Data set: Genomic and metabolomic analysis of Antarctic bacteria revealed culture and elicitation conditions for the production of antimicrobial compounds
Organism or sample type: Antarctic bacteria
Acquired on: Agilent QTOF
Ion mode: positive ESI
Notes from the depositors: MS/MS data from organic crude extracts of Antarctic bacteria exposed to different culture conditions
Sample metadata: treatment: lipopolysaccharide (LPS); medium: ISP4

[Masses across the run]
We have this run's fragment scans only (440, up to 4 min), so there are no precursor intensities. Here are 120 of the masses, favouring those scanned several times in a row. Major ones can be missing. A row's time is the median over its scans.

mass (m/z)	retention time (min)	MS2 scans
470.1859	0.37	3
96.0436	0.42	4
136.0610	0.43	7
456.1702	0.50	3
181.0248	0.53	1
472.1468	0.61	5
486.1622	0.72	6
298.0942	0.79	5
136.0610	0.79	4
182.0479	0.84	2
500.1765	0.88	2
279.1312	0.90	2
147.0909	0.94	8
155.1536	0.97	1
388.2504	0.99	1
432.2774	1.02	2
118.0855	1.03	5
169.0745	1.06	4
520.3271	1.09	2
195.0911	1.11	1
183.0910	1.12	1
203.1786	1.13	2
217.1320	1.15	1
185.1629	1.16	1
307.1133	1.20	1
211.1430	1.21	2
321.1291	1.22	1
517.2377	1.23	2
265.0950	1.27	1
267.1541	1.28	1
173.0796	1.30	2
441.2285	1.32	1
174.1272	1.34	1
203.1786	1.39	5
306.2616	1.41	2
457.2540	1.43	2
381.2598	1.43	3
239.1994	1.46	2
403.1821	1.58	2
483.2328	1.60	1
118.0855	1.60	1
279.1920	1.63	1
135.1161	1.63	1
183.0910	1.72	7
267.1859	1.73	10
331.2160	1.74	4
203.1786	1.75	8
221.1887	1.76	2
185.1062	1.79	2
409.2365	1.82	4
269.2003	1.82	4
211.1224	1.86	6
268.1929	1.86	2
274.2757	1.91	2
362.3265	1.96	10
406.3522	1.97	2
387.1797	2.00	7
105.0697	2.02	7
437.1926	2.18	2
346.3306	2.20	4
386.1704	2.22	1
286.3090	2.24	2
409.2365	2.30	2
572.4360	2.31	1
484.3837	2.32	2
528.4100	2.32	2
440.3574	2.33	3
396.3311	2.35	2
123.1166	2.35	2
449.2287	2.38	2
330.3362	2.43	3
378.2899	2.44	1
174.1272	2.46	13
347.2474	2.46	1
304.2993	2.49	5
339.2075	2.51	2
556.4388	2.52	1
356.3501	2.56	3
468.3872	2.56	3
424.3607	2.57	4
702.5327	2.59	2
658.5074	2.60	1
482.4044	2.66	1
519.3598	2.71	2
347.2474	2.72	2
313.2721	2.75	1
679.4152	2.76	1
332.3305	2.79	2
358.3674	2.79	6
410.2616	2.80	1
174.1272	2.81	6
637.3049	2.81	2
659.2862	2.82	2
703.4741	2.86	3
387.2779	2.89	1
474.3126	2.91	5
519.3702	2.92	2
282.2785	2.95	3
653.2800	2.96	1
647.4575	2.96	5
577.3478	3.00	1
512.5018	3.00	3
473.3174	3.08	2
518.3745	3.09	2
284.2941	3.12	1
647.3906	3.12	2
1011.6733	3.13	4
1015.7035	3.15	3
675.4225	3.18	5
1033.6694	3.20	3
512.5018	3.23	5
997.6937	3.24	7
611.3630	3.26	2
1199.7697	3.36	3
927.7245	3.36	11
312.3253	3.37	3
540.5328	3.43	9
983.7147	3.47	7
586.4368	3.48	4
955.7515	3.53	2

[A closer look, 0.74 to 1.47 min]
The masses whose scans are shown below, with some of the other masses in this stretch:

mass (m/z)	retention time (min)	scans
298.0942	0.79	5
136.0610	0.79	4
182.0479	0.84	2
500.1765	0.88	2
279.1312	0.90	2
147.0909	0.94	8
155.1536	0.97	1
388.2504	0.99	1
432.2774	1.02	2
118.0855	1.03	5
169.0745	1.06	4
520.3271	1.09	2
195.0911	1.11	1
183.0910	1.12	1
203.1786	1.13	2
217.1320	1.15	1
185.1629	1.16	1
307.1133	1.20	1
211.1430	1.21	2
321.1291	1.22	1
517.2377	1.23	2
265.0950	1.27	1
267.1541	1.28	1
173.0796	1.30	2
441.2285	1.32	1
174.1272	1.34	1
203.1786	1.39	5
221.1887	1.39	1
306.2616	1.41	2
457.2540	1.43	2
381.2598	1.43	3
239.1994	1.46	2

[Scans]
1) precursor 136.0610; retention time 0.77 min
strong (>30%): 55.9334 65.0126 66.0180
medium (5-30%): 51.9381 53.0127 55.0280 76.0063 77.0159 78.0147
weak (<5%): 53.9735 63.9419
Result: Tentative composition C5H6N5+. Much of the strong signal is not assigned to this ion.

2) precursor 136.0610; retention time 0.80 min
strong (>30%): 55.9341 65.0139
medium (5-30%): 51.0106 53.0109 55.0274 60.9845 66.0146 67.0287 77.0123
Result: Ion formula C5H6N5+; adduct and structure open. Much of the strong signal is not assigned to this ion.

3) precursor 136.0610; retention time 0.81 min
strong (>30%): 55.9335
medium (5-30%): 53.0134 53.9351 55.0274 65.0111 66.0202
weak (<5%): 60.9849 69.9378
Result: Peaks explained: 55.0274 C2H3N2+, 53.0134 C2HN2+. Tentative composition C5H6N5+. Much of the strong signal is not assigned to this ion.

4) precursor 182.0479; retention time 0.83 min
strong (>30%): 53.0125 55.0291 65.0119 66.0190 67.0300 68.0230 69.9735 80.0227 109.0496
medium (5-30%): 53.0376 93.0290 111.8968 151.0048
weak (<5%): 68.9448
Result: Neutral losses: CH5N to 151.0048. Likely formula C6H7N5S ([M+H]+, ion C6H8N5S+). This scan alone may not settle the call.
Ranked candidates for C6H7N5S [M+H]+:
  6-Methylthioguanine, CSc1nc(N)nc2[nH]cnc12 (36%)
  2-methylsulfanyl-7H-purin-6-amine, CSc1nc(N)c2[nH]cnc2n1 (3%)
  other (61%)

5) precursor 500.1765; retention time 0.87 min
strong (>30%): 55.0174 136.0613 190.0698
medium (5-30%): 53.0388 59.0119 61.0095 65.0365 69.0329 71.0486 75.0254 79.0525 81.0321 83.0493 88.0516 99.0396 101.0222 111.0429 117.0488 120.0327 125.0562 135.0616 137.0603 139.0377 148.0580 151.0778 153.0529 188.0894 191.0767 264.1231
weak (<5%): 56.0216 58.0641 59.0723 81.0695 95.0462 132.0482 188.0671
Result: Fragments with one fitting formula: 59.0119 C2H3O2+, 55.0174 C3H3O+, 53.0388 C4H5+.

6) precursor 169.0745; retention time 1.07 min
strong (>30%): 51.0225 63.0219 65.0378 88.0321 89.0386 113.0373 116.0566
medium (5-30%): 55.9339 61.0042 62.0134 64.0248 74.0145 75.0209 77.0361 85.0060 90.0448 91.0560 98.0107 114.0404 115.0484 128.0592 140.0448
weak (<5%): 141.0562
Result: Assigned product ions: 89.0386 C7H5+, 63.0219 C5H3+. Tentatively Norharman, c1ccc2c(c1)[nH]c1cnccc12 (C11H8N2, [M+H]+).
Ranked candidates for C11H8N2 [M+H]+:
  Norharman, c1ccc2c(c1)[nH]c1cnccc12 (52%)
  C1=Cc2c[nH]c3cccc(c23)C=N1 (4%)
  other (44%)

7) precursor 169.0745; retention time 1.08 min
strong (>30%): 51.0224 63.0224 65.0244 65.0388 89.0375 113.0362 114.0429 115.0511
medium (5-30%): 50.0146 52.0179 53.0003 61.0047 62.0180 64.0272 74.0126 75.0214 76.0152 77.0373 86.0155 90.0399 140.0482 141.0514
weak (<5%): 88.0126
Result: Assigned ions: 89.0375 C7H5+, 77.0373 C6H5+, 65.0388 C5H5+, 63.0224 C5H3+, 52.0179 C3H2N+, 51.0224 C4H3+. Tentatively Norharman, c1ccc2c(c1)[nH]c1cnccc12 (C11H8N2, [M+H]+).
Ranked candidates for C11H8N2 [M+H]+:
  Norharman, c1ccc2c(c1)[nH]c1cnccc12 (51%)
  C1=Cc2c[nH]c3cccc(c23)C=N1 (4%)
  other (45%)

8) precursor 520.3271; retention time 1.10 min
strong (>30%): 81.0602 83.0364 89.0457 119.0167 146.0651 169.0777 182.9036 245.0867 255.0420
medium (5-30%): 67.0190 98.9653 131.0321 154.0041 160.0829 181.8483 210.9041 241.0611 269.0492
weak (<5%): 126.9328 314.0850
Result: Tentative composition C22H50NO12+. This scan alone may not settle the call.

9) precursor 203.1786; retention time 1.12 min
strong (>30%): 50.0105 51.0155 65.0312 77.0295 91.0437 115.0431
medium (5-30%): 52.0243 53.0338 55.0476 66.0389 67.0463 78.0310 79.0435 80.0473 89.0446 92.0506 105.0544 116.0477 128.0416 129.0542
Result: Ion formula C15H23+; adduct and structure open. This scan alone may not settle the call. Much of the strong signal is not assigned to this ion.

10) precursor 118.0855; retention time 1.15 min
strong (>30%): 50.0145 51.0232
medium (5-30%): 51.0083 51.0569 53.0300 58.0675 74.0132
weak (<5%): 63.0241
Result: Tentative composition C5H12NO2+. Likely class: Carboxylic acids and derivatives.

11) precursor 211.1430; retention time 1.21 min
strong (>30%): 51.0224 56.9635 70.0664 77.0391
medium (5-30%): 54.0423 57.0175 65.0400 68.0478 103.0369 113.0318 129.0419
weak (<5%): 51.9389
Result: Fragments: 77.0391 C6H5+, 70.0664 C4H8N+, 68.0478 C4H6N+, 65.0400 C5H5+, 51.0224 C4H3+. Likely formula C11H18N2O2 ([M+H]+, ion C11H19N2O2+).

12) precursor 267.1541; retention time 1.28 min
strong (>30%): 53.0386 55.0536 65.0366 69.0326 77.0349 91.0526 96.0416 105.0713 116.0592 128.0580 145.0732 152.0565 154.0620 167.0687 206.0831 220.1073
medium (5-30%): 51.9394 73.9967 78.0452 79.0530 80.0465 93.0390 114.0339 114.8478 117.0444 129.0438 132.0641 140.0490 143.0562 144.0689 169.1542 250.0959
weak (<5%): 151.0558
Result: Fragments with one fitting formula: 132.0641 C5H10NO3+, 55.0536 C4H7+, 53.0386 C4H5+.

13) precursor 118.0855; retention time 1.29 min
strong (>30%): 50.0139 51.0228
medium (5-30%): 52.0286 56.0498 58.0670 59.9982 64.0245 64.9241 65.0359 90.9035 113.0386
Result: Tentative composition C5H12NO2+.

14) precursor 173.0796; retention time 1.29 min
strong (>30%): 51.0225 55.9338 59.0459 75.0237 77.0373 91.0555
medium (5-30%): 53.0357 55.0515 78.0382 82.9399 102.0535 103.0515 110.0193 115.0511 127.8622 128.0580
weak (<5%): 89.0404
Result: Tentative composition C8H13O4+. This scan alone may not settle the call. Much of the strong signal is not assigned to this ion.

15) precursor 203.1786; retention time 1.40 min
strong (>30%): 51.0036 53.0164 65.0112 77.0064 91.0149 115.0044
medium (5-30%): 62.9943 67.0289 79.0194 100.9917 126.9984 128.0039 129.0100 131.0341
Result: Tentative composition C15H23+. This scan alone may not settle the call. Much of the strong signal is not assigned to this ion.

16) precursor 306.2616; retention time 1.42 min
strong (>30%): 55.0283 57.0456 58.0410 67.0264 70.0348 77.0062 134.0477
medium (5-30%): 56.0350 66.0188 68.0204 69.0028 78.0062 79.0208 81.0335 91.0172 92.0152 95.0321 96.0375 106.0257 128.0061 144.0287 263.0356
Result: Tentative composition C16H36NO4+. This scan alone may not settle the call. Much of the strong signal is not assigned to this ion.

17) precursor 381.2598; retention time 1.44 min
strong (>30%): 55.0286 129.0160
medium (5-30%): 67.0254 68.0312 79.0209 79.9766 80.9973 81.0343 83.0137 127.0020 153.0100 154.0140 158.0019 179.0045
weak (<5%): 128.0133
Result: Fragments with one fitting formula: 83.0137 C4H3O2+, 55.0286 C2H3N2+.

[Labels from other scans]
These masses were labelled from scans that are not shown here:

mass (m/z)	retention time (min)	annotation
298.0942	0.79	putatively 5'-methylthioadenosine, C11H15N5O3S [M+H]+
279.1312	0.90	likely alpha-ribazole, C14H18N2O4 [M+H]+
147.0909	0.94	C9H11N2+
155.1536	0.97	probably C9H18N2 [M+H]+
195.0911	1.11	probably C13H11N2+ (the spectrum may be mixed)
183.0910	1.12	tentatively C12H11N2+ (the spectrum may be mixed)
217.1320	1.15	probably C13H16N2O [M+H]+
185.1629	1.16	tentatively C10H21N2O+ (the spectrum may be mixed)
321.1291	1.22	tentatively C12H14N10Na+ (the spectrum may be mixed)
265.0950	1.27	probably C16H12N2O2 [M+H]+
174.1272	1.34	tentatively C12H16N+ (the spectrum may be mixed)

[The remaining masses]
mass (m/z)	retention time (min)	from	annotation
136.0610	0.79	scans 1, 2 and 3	tentatively C5H6N5+ (the spectrum may be mixed)
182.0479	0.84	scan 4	probably C6H7N5S [M+H]+
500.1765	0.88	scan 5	unknown
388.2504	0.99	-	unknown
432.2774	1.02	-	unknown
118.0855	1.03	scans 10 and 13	tentatively C5H12NO2+
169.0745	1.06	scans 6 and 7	tentatively Norharman, C11H8N2 [M+H]+
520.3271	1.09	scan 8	tentatively C22H50NO12+
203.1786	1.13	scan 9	probably C15H23+ (the spectrum may be mixed)
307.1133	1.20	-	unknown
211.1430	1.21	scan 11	probably C11H18N2O2 [M+H]+
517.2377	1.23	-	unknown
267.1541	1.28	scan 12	unknown
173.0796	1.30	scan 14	tentatively C8H13O4+ (the spectrum may be mixed)
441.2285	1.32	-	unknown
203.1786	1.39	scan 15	tentatively C15H23+ (the spectrum may be mixed)
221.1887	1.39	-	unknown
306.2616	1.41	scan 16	tentatively C16H36NO4+ (the spectrum may be mixed)
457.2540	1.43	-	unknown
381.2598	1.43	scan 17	unknown
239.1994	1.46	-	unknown